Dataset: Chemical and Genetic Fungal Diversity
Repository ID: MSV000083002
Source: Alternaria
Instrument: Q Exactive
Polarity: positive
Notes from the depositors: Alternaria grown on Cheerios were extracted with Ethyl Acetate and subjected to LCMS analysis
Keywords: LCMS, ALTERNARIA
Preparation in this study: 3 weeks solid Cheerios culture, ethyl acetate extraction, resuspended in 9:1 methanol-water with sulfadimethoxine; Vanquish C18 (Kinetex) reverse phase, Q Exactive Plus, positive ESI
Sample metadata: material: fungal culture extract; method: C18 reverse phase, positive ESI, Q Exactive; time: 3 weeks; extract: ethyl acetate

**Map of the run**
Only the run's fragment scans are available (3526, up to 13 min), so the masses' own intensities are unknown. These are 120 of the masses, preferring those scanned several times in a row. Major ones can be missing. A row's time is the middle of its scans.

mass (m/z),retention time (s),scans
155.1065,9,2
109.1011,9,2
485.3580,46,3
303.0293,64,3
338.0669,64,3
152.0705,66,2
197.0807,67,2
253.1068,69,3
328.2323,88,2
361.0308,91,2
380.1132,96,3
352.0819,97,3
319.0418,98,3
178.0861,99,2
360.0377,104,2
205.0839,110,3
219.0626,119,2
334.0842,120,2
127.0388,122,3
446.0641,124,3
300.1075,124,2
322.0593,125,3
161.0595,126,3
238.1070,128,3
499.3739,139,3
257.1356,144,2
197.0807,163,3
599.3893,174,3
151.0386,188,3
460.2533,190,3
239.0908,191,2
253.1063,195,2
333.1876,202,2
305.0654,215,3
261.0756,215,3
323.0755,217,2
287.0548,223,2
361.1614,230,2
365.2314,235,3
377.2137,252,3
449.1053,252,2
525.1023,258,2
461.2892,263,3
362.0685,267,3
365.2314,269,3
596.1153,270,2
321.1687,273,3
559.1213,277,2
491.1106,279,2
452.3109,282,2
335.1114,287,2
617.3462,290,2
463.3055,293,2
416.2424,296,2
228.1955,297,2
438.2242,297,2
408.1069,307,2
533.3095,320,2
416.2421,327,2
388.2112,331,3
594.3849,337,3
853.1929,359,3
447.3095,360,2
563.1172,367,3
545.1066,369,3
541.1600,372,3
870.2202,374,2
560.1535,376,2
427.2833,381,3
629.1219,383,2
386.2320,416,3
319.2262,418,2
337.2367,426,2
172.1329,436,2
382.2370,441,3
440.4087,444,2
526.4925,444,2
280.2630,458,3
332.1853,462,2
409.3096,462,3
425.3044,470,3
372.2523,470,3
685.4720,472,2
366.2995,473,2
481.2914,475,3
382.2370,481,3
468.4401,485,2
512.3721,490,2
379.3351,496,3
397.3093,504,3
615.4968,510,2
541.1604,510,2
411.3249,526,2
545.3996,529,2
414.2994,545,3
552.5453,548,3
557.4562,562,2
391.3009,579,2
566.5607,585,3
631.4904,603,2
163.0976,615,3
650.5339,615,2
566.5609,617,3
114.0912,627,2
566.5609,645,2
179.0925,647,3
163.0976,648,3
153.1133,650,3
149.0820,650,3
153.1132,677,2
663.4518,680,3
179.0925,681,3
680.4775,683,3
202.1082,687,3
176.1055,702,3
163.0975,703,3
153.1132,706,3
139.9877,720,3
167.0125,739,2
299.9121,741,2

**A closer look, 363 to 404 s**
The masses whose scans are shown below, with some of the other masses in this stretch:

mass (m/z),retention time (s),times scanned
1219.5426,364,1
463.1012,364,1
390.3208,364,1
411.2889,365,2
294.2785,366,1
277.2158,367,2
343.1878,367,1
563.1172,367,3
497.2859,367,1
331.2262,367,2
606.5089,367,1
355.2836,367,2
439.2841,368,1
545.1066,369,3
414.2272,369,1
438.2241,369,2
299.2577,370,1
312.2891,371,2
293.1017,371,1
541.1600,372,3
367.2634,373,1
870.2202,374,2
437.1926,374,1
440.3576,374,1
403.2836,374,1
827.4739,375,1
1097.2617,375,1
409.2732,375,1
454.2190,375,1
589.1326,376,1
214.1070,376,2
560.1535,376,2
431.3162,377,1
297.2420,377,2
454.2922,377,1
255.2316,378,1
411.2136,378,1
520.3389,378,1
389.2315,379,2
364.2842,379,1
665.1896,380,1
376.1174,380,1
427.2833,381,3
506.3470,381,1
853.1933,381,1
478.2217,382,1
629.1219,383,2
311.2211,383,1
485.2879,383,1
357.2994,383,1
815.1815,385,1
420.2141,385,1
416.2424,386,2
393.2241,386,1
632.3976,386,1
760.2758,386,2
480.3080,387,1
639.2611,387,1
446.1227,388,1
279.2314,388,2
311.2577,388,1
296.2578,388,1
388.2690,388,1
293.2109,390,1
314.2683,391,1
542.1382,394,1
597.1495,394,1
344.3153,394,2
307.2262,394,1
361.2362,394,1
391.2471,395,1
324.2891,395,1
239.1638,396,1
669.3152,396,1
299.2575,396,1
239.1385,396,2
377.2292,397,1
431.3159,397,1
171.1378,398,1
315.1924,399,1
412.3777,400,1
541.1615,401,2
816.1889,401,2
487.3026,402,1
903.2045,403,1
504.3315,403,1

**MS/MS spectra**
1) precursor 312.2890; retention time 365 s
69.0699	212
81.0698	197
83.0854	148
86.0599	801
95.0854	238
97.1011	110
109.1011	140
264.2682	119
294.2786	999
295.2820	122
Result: Ion formula C19H38NO2+; adduct and structure open. Estimated probability 1.00.
Peak formulas, by exact mass: m/z 69.0699 C5H9+ | m/z 81.0698 C6H9+ | m/z 83.0854 C6H11+ | m/z 86.0599 C4H8NO+ | m/z 95.0854 C7H11+ | m/z 97.1011 C7H13+ | m/z 109.1011 C8H13+ | m/z 264.2682 C18H34N+ loss of CH4O2 | m/z 294.2786 C19H36NO+ loss of H2O

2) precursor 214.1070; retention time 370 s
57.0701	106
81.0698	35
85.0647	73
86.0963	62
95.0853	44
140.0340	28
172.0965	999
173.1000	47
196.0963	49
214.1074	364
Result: Ion formula C10H16NO4+; adduct and structure open. Estimated probability 1.00.
Peak formulas, by exact mass: m/z 57.0701 C4H9+ loss of C6H7NO4 | m/z 85.0647 C5H9O+ loss of C5H7NO3 | m/z 86.0963 C5H12N+ loss of C5H4O4 | m/z 95.0853 C7H11+ loss of C3H5NO4 | m/z 172.0965 C8H14NO3+ loss of C2H2O | m/z 196.0963 C10H14NO3+ loss of H2O | m/z 214.1074 C10H16NO4+ precursor

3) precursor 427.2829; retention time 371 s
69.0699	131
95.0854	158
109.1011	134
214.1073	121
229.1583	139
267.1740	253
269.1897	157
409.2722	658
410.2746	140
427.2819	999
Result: Ion formula probably C27H39O4+. Estimated probability 0.63.
Peak formulas, by exact mass: m/z 69.0699 C5H9+ | m/z 95.0854 C7H11+ | m/z 109.1011 C8H13+ | m/z 229.1583 C16H21O+ loss of C11H18O3 | m/z 267.1740 C19H23O+ loss of C8H16O3 | m/z 269.1897 C19H25O+ loss of C8H14O3 | m/z 409.2722 C27H37O3+ loss of H2O | m/z 427.2819 C27H39O4+ precursor

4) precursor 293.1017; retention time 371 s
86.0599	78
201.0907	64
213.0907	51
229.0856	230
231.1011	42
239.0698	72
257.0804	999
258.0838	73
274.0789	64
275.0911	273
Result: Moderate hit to Altenuene, COc1cc(O)c2c(c1)C1=CC(O)C(O)CC1(C)OC2=O; C15H16O6 as [M+H]+. The formula is firmer than the structure.
Peak formulas, by exact mass: m/z 201.0907 C13H13O2+ loss of C2H4O4 | m/z 213.0907 C14H13O2+ loss of CH4O4 | m/z 229.0856 C14H13O3+ loss of CH2O2 + H2O | m/z 231.1011 C14H15O3+ loss of CH2O3 | m/z 239.0698 C15H11O3+ loss of 3 H2O | m/z 257.0804 C15H13O4+ loss of 2 H2O | m/z 275.0911 C15H15O5+ loss of H2O

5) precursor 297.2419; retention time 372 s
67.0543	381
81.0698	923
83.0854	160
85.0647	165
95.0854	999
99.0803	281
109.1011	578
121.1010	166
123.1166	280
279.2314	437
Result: Ion formula C18H33O3+; adduct and structure open. Estimated probability 1.00.
Peak formulas, by exact mass: m/z 67.0543 C5H7+ | m/z 81.0698 C6H9+ | m/z 83.0854 C6H11+ | m/z 85.0647 C5H9O+ | m/z 95.0854 C7H11+ | m/z 99.0803 C6H11O+ loss of C12H22O2 | m/z 109.1011 C8H13+ loss of C10H20O3 | m/z 121.1010 C9H13+ loss of C9H20O3 | m/z 123.1166 C9H15+ loss of C9H18O3 | m/z 279.2314 C18H31O2+ loss of H2O

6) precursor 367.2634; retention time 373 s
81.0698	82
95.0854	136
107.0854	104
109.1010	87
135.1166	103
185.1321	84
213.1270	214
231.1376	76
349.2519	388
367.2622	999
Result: Ion formula C25H35O2+; adduct and structure open. Estimated probability 1.00.
Peak formulas, by exact mass: m/z 81.0698 C6H9+ | m/z 95.0854 C7H11+ | m/z 107.0854 C8H11+ | m/z 109.1010 C8H13+ | m/z 135.1166 C10H15+ | m/z 185.1321 C14H17+ loss of C11H18O2 | m/z 213.1270 C15H17O+ loss of C10H18O | m/z 231.1376 C15H19O2+ loss of C10H16 | m/z 349.2519 C25H33O+ loss of H2O | m/z 367.2622 C25H35O2+ precursor

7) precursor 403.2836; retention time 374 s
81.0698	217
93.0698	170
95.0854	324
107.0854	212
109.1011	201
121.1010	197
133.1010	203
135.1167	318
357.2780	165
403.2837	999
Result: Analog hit: Asiatic Acid | CC1CCC2(C(=O)O)CCC3(C)C(=CCC4C5(C)CC(O)C(O)C(C)(CO)C5CCC43C)C2C1C | [M+H-H2O]+ | delta -68.0626 | -C5H8. (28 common, 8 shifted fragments) Ion formula C25H39O4+. The formula is firmer than the structure.
Peak formulas, by exact mass: m/z 81.0698 C6H9+ | m/z 93.0698 C7H9+ | m/z 95.0854 C7H11+ | m/z 107.0854 C8H11+ | m/z 109.1011 C8H13+ | m/z 121.1010 C9H13+ | m/z 133.1010 C10H13+ | m/z 135.1167 C10H15+ | m/z 357.2780 C24H37O2+ loss of CH2O2 | m/z 403.2837 C25H39O4+ precursor

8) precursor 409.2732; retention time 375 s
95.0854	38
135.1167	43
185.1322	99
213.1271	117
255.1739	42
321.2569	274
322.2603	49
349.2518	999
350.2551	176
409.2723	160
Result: Ion formula C27H37O3+; adduct and structure open. Estimated probability 0.96.
Peak formulas, by exact mass: m/z 135.1167 C10H15+ | m/z 185.1322 C14H17+ | m/z 213.1271 C15H17O+ loss of C12H20O2 | m/z 255.1739 C18H23O+ loss of C9H14O2 | m/z 321.2569 C24H33+ loss of C3H4O3 | m/z 349.2518 C25H33O+ loss of C2H4O2 | m/z 409.2723 C27H37O3+ precursor

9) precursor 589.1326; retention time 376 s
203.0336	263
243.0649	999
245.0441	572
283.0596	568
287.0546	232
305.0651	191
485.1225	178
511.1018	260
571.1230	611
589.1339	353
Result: Ion formula C31H25O12+; adduct and structure open. Estimated probability 0.92.
Peak formulas, by exact mass: m/z 203.0336 C11H7O4+ | m/z 243.0649 C14H11O4+ | m/z 245.0441 C13H9O5+ | m/z 283.0596 C16H11O5+ | m/z 287.0546 C15H11O6+ | m/z 305.0651 C15H13O7+ | m/z 485.1225 C28H21O8+ loss of C3H4O4 | m/z 511.1018 C29H19O9+ loss of C2H6O3 | m/z 571.1230 C31H23O11+ loss of H2O | m/z 589.1339 C31H25O12+ precursor

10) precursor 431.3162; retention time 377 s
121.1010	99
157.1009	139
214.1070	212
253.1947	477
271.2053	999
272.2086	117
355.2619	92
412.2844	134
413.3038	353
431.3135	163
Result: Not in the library, but it fragments like diosgenin (CC1CCC2(OC1)OC1CC3C4CC=C5CC(O)CCC5(C)C4CCC3(C)C1C2C) offset by +15.9949 = +O. (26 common, 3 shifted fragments) So [M+H]+ of C27H42O4. Treat the relationship as a lead only.
Peak formulas, by exact mass: m/z 121.1010 C9H13+ | m/z 157.1009 C12H13+ | m/z 253.1947 C19H25+ loss of C8H18O4 | m/z 271.2053 C19H27O+ loss of C8H16O3 | m/z 431.3135 C27H43O4+ precursor

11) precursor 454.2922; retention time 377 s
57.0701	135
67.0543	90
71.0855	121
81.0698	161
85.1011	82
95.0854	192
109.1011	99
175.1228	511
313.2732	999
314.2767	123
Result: [M+H]+ of LPE 16:0, C21H44NO7P (rule-based lipid annotation). The spectrum gives chain length, not branching or attachment site.
Peak formulas, by exact mass: m/z 57.0701 C4H9+ | m/z 67.0543 C5H7+ | m/z 71.0855 C5H11+ | m/z 81.0698 C6H9+ | m/z 85.1011 C6H13+ | m/z 95.0854 C7H11+ | m/z 109.1011 C8H13+ | m/z 313.2732 C19H37O3+ loss of C2H8NO4P

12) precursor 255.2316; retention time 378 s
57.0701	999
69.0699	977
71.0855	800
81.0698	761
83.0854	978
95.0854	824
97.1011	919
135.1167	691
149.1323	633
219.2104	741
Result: Ion formula C16H31O2+; adduct and structure open. Estimated probability 1.00. Likely class: Fatty Acyls.
Peak formulas, by exact mass: m/z 57.0701 C4H9+ loss of C12H22O2 | m/z 69.0699 C5H9+ loss of C11H22O2 | m/z 71.0855 C5H11+ loss of C11H20O2 | m/z 81.0698 C6H9+ loss of C10H22O2 | m/z 83.0854 C6H11+ loss of C10H20O2 | m/z 95.0854 C7H11+ loss of C9H20O2 | m/z 97.1011 C7H13+ loss of C9H18O2 | m/z 135.1167 C10H15+ | m/z 219.2104 C16H27+ loss of 2 H2O

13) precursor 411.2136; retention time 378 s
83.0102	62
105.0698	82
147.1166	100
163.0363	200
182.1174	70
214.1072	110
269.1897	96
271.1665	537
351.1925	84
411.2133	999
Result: C23H32NaO5+; most likely C23H32O5 as [M+Na]+. No structure assigned. Estimated probability 0.90.
Peak formulas, by exact mass: m/z 83.0102 C2H4NaO2+ | m/z 105.0698 C8H9+ | m/z 147.1166 C11H15+ | m/z 163.0363 C7H8NaO3+ | m/z 269.1897 C19H25O+ loss of C4H7NaO4 | m/z 271.1665 C16H24NaO2+ loss of C7H8O3 | m/z 351.1925 C21H28NaO3+ loss of C2H4O2 | m/z 411.2133 C23H32NaO5+ precursor
Ranked candidates for C23H32O5 [M+Na]+: 0.11 Tricycloalternarene b, CC(=O)OCC(C)=CCCC(C)C1=CCC2(C)OC3=C(CC12)C(=O)C(O)CC3 | 0.89 none of these

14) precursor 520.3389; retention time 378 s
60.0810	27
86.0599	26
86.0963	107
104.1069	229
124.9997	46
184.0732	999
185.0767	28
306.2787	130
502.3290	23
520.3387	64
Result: Lipid: LPC 18:2 (C26H50NO7P, [M+H]+).
Peak formulas, by exact mass: m/z 86.0963 C5H12N+ | m/z 104.1069 C5H14NO+ | m/z 124.9997 C2H6O4P+ | m/z 184.0732 C5H15NO4P+ | m/z 306.2787 C20H36NO+ | m/z 520.3387 C26H51NO7P+ precursor

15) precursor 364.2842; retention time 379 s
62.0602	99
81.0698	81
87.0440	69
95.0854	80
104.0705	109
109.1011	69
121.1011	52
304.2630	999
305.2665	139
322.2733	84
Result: Ion formula C22H38NO3+; adduct and structure open. Estimated probability 0.99.
Peak formulas, by exact mass: m/z 62.0602 C2H8NO+ | m/z 81.0698 C6H9+ | m/z 87.0440 C4H7O2+ | m/z 95.0854 C7H11+ | m/z 104.0705 C4H10NO2+ | m/z 109.1011 C8H13+ | m/z 121.1011 C9H13+ | m/z 304.2630 C20H34NO+ loss of C2H4O2 | m/z 322.2733 C20H36NO2+ loss of C2H2O
Ranked candidates for C22H37NO3 [M+H]+: 0.10 CCC=CCC=CCC=CCCCCCCCC(=O)NCCOC(C)=O (in silico) | 0.90 none of these

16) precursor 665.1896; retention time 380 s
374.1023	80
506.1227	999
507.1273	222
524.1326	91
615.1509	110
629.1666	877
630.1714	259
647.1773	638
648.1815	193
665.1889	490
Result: Formula C29H35BrF2N6O5 ([M+H]+), rings plus double bonds: 14. No structure assigned.
Peak formulas, by exact mass: m/z 524.1326 C27H28BrFN3O2+ loss of C2H8FN3O3 | m/z 615.1509 C28H30BrF2N6O3+ | m/z 629.1666 C29H32BrF2N6O3+ loss of 2 H2O | m/z 647.1773 C29H34BrF2N6O4+ loss of H2O | m/z 665.1889 C29H36BrF2N6O5+ precursor

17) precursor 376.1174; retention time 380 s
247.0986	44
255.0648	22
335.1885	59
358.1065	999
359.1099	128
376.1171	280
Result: Precursor ion composition C22H18NO5+; no structure assigned.
Peak formulas, by exact mass: m/z 358.1065 C22H16NO4+ loss of H2O | m/z 376.1171 C22H18NO5+ precursor

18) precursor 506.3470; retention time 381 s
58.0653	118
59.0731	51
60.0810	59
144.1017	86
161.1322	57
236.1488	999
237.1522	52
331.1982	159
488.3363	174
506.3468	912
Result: [M+H]+ of LDGTS 19:5, C29H47NO6 (rule-based lipid annotation). The chain is known only by its carbons and double bonds.
Peak formulas, by exact mass: m/z 58.0653 C3H8N+ | m/z 144.1017 C7H14NO2+ | m/z 161.1322 C12H17+ | m/z 236.1488 C10H22NO5+ | m/z 488.3363 C29H46NO5+ loss of H2O | m/z 506.3468 C29H48NO6+ precursor

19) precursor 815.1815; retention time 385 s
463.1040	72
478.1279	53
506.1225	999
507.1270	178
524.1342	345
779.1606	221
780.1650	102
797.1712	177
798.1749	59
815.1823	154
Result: Losses from the precursor: H2O to 797.1712, 2 H2O to 779.1606.

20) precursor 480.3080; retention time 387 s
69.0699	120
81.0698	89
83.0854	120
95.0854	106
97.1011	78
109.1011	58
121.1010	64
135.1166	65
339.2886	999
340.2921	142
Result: [M+H]+ of LPE 18:1, C23H46NO7P (rule-based lipid annotation). Double-bond position and branching are not determined.
Peak formulas, by exact mass: m/z 69.0699 C5H9+ | m/z 81.0698 C6H9+ | m/z 83.0854 C6H11+ | m/z 95.0854 C7H11+ | m/z 97.1011 C7H13+ | m/z 109.1011 C8H13+ | m/z 121.1010 C9H13+ | m/z 135.1166 C10H15+ | m/z 339.2886 C21H39O3+ loss of C2H8NO4P

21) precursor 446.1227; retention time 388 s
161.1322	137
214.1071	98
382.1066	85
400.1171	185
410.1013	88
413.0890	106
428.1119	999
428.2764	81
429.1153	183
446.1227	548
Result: C25H20NO7+; most likely C25H19NO7 as [M+H]+. No structure assigned. Estimated probability 0.95.
Peak formulas, by exact mass: m/z 382.1066 C24H16NO4+ loss of CH2O2 + H2O | m/z 400.1171 C24H18NO5+ loss of CH2O2 | m/z 410.1013 C25H16NO5+ loss of 2 H2O | m/z 413.0890 C24H15NO6+• | m/z 428.1119 C25H18NO6+ loss of H2O | m/z 446.1227 C25H20NO7+ precursor

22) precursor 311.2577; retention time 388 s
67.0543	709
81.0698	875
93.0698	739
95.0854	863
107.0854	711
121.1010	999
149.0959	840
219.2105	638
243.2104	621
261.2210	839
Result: Ion formula C19H35O3+; adduct and structure open. Estimated probability 1.00.
Peak formulas, by exact mass: m/z 67.0543 C5H7+ | m/z 81.0698 C6H9+ | m/z 93.0698 C7H9+ | m/z 95.0854 C7H11+ | m/z 107.0854 C8H11+ | m/z 121.1010 C9H13+ loss of C10H22O3 | m/z 149.0959 C10H13O+ | m/z 219.2105 C16H27+ loss of C3H8O3 | m/z 243.2104 C18H27+ | m/z 261.2210 C18H29O+

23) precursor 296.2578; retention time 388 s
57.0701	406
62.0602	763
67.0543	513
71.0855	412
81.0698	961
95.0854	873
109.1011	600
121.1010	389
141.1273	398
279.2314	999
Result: NAE 16:2, C18H33NO2, [M+H]+; N-acylethanolamine by its class-specific fragments.
Peak formulas, by exact mass: m/z 57.0701 C4H9+ | m/z 62.0602 C2H8NO+ | m/z 67.0543 C5H7+ | m/z 71.0855 C5H11+ | m/z 81.0698 C6H9+ | m/z 95.0854 C7H11+ | m/z 109.1011 C8H13+ loss of C10H21NO2 | m/z 121.1010 C9H13+ loss of C9H21NO2 | m/z 141.1273 C9H17O+ loss of C9H17NO | m/z 279.2314 C18H31O2+ loss of NH3

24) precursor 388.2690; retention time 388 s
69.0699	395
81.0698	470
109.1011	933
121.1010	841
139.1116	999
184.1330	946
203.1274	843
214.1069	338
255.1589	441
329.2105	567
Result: Ion formula C20H38NO6+; adduct and structure open. Estimated probability 0.98.
Peak formulas, by exact mass: m/z 69.0699 C5H9+ | m/z 81.0698 C6H9+ | m/z 109.1011 C8H13+ | m/z 121.1010 C9H13+ | m/z 139.1116 C9H15O+ | m/z 184.1330 C10H18NO2+ | m/z 203.1274 C10H19O4+ loss of C10H19NO2 | m/z 214.1069 C10H16NO4+ loss of C10H22O2 | m/z 255.1589 C14H23O4+ loss of C6H15NO2

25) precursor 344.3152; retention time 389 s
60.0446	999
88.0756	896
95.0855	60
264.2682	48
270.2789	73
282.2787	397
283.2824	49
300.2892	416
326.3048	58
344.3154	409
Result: C20H42NO3+; most likely C20H41NO3 as [M+H]+. No structure assigned. Estimated probability 0.70.
Peak formulas, by exact mass: m/z 60.0446 C2H6NO+ | m/z 88.0756 C4H10NO+ | m/z 95.0855 C7H11+ | m/z 264.2682 C18H34N+ | m/z 270.2789 C17H36NO+ loss of C3H6O2 | m/z 282.2787 C18H36NO+ loss of C2H6O2 | m/z 300.2892 C18H38NO2+ loss of C2H4O | m/z 326.3048 C20H40NO2+ loss of H2O | m/z 344.3154 C20H42NO3+ precursor
Ranked candidates for C20H41NO3 [M+H]+: 0.39 4-(hydroxymethyl)-2-methyl-6-tetradecyl-1,3-oxazinan-5-ol, CCCCCCCCCCCCCCC1OC(C)NC(CO)C1O | 0.61 none of these

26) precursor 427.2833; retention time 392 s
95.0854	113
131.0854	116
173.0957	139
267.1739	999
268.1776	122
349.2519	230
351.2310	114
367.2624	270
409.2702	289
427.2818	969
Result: Ion formula C27H39O4+; adduct and structure open. Estimated probability 0.99. Likely class: Steroids and steroid derivatives.
Peak formulas, by exact mass: m/z 95.0854 C7H11+ | m/z 131.0854 C10H11+ | m/z 173.0957 C12H13O+ | m/z 267.1739 C19H23O+ loss of C8H16O3 | m/z 349.2519 C25H33O+ loss of C2H6O3 | m/z 351.2310 C24H31O2+ loss of C3H8O2 | m/z 367.2624 C25H35O2+ loss of C2H4O2 | m/z 427.2818 C27H39O4+ precursor

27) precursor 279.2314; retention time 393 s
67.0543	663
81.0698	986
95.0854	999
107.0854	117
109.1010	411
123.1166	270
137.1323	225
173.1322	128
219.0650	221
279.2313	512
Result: Ion formula C18H31O2+; adduct and structure open. Estimated probability 1.00. Likely class: Fatty Acyls.
Peak formulas, by exact mass: m/z 67.0543 C5H7+ | m/z 81.0698 C6H9+ loss of C12H22O2 | m/z 95.0854 C7H11+ loss of C11H20O2 | m/z 107.0854 C8H11+ loss of C10H20O2 | m/z 109.1010 C8H13+ loss of C10H18O2 | m/z 123.1166 C9H15+ loss of C9H16O2 | m/z 137.1323 C10H17+ loss of C8H14O2 | m/z 279.2313 C18H31O2+ precursor

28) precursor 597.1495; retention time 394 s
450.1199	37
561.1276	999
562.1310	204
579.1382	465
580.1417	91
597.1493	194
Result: Ion formula C32H25N2O10+; adduct and structure open. This ion alone may not settle the call. Estimated probability 0.95.
Peak formulas, by exact mass: m/z 561.1276 C32H21N2O8+ loss of 2 H2O | m/z 579.1382 C32H23N2O9+ loss of H2O | m/z 597.1493 C32H25N2O10+ precursor

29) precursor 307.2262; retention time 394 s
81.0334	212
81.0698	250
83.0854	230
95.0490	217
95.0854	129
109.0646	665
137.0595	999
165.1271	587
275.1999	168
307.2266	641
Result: Ion formula C19H31O3+; adduct and structure open. Estimated probability 1.00.
Peak formulas, by exact mass: m/z 81.0334 C5H5O+ | m/z 81.0698 C6H9+ | m/z 83.0854 C6H11+ | m/z 95.0490 C6H7O+ | m/z 95.0854 C7H11+ | m/z 109.0646 C7H9O+ loss of C12H22O2 | m/z 137.0595 C8H9O2+ loss of C11H22O | m/z 165.1271 C11H17O+ loss of C8H14O2 | m/z 275.1999 C18H27O2+ loss of CH4O | m/z 307.2266 C19H31O3+ precursor

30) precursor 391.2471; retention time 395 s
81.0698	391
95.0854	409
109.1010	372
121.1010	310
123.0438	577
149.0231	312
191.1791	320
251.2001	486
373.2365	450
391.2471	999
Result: Ion formula C23H35O5+; adduct and structure open. Estimated probability 1.00. Likely class: Prenol lipids.
Peak formulas, by exact mass: m/z 81.0698 C6H9+ | m/z 95.0854 C7H11+ | m/z 109.1010 C8H13+ | m/z 121.1010 C9H13+ | m/z 123.0438 C7H7O2+ | m/z 149.0231 C8H5O3+ | m/z 191.1791 C14H23+ | m/z 251.2001 C16H27O2+ loss of C7H8O3 | m/z 373.2365 C23H33O4+ loss of H2O | m/z 391.2471 C23H35O5+ precursor

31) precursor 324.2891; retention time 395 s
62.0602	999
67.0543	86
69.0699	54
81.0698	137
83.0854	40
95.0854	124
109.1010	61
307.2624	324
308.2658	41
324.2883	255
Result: Ion formula C20H38NO2+; adduct and structure open. Estimated probability 1.00.
Peak formulas, by exact mass: m/z 62.0602 C2H8NO+ | m/z 67.0543 C5H7+ | m/z 69.0699 C5H9+ | m/z 81.0698 C6H9+ | m/z 95.0854 C7H11+ | m/z 109.1010 C8H13+ | m/z 307.2624 C20H35O2+ loss of NH3 | m/z 324.2883 C20H38NO2+ precursor

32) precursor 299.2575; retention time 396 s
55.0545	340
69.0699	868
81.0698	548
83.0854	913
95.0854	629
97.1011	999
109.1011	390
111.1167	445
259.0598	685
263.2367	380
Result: Ion formula C18H35O3+; adduct and structure open. Estimated probability 1.00.
Peak formulas, by exact mass: m/z 55.0545 C4H7+ | m/z 69.0699 C5H9+ | m/z 81.0698 C6H9+ | m/z 83.0854 C6H11+ | m/z 95.0854 C7H11+ | m/z 97.1011 C7H13+ | m/z 109.1011 C8H13+ loss of C10H22O3 | m/z 111.1167 C8H15+ loss of C10H20O3 | m/z 263.2367 C18H31O+ loss of 2 H2O

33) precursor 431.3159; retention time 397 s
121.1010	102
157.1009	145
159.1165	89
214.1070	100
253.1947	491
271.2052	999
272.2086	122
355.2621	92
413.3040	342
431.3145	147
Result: C27H43O4+; most likely C27H42O4 as [M+H]+. No structure assigned. Estimated probability 0.99.
Peak formulas, by exact mass: m/z 121.1010 C9H13+ | m/z 157.1009 C12H13+ | m/z 159.1165 C12H15+ | m/z 253.1947 C19H25+ loss of C8H18O4 | m/z 271.2052 C19H27O+ loss of C8H16O3 | m/z 355.2621 C24H35O2+ loss of C3H8O2 | m/z 413.3040 C27H41O3+ loss of H2O | m/z 431.3145 C27H43O4+ precursor

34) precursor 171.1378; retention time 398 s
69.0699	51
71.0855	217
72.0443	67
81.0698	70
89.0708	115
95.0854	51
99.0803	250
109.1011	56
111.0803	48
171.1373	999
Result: C10H19O2+; most likely C10H18O2 as [M+H]+. No structure assigned. Estimated probability 0.97.
Peak formulas, by exact mass: m/z 69.0699 C5H9+ loss of C5H10O2 | m/z 71.0855 C5H11+ loss of C5H8O2 | m/z 81.0698 C6H9+ loss of C4H10O2 | m/z 95.0854 C7H11+ loss of C3H8O2 | m/z 99.0803 C6H11O+ loss of C4H8O | m/z 109.1011 C8H13+ loss of C2H6O2 | m/z 111.0803 C7H11O+ loss of C3H8O | m/z 171.1373 C10H19O2+ precursor
Ranked candidates for C10H18O2 [M+H]+: 0.12 3-methylnonane-2,4-dione, CCCCCC(=O)C(C)C(C)=O | 0.88 none of these

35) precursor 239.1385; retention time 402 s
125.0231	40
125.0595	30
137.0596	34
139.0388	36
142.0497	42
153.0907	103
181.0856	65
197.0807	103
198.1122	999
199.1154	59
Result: Ion formula probably C12H19N2O3+. Estimated probability 0.87.
Peak formulas, by exact mass: m/z 142.0497 C6H8NO3+ loss of C6H11N | m/z 153.0907 C9H13O2+ loss of C3H6N2O | m/z 181.0856 C10H13O3+ loss of C2H6N2 | m/z 198.1122 C10H16NO3+ loss of C2H3N

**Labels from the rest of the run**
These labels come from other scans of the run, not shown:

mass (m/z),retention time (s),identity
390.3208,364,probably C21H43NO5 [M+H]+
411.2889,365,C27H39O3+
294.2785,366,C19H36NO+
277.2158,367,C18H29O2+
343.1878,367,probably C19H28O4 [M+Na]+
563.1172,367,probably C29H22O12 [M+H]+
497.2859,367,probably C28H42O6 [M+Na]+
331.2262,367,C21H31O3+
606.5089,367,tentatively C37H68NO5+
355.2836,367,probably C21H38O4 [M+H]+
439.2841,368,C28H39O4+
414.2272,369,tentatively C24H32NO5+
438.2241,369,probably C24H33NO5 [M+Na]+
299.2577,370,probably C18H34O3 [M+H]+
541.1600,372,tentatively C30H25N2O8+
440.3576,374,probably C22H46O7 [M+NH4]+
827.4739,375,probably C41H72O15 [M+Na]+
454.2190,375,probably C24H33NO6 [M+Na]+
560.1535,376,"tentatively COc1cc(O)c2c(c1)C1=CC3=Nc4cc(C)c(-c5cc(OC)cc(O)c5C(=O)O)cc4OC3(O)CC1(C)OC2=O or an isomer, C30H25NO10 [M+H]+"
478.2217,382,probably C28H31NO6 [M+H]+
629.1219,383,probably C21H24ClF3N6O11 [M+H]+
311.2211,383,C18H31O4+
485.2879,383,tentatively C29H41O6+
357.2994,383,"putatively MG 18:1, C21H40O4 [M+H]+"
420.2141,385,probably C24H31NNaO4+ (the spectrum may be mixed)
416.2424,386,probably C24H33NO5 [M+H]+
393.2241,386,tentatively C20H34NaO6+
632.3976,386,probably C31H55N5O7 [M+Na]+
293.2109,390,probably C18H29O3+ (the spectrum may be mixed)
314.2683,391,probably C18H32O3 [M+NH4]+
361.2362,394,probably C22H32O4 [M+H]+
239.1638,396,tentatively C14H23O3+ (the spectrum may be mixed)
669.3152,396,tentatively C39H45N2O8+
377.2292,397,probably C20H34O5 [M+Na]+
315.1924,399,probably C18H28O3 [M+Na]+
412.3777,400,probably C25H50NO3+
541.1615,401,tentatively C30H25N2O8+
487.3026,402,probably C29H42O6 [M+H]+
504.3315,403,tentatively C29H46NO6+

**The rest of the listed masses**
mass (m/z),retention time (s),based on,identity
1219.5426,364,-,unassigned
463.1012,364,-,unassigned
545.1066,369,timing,probably [M+H-H2O]+ of the molecule that gives 563.1172 (C29H22O12)
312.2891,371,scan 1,C19H38NO2+
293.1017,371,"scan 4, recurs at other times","tentatively Altenuene or an isomer, C15H16O6 [M+H]+ (perhaps background, or a peak's tail)"
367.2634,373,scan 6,C25H35O2+
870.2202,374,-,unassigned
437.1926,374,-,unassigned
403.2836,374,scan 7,C25H39O4+
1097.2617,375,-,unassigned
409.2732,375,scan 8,C27H37O3+
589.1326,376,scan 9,C31H25O12+
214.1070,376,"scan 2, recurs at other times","C10H16NO4+ (perhaps background, or a peak's tail)"
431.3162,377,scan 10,probably C27H42O4 [M+H]+
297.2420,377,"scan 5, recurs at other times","C18H33O3+ (perhaps background, or a peak's tail)"
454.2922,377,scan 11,"LPE 16:0, C21H44NO7P [M+H]+"
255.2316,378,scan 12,C16H31O2+
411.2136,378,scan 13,probably C23H32O5 [M+Na]+
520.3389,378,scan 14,"LPC 18:2, C26H50NO7P [M+H]+"
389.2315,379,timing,probably [M+H]+ of the molecule that gives 411.2136 (C23H32O5)
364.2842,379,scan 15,C22H38NO3+
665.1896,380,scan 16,probably C29H35BrF2N6O5 [M+H]+
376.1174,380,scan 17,C22H18NO5+
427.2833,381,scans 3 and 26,tentatively C27H39O4+
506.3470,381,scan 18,"LDGTS 19:5, C29H47NO6 [M+H]+"
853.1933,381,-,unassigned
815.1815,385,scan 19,unassigned
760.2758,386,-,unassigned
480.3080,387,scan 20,"LPE 18:1, C23H46NO7P [M+H]+"
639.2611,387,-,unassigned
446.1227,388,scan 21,probably C25H19NO7 [M+H]+
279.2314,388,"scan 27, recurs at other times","C18H31O2+ (perhaps background, or a peak's tail)"
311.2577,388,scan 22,C19H35O3+
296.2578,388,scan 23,"NAE 16:2, C18H33NO2 [M+H]+"
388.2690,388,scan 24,C20H38NO6+
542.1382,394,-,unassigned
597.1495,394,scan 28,probably C32H25N2O10+
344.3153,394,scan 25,probably C20H41NO3 [M+H]+
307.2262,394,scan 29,C19H31O3+
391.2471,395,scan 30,C23H35O5+
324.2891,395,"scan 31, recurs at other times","C20H38NO2+ (perhaps background, or a peak's tail)"
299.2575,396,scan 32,C18H35O3+
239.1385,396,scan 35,tentatively C12H19N2O3+
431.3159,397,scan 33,probably C27H42O4 [M+H]+
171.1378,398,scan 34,probably C10H18O2 [M+H]+
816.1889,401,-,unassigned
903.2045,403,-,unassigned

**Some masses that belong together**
- At 367 s, 2 masses probably come from one molecule, C29H22O12: 563.1172 [M+H]+ and 545.1066 [M+H-H2O]+.
- At 378 s, 2 masses probably come from one molecule, C23H32O5: 411.2136 [M+Na]+ and 389.2315 [M+H]+.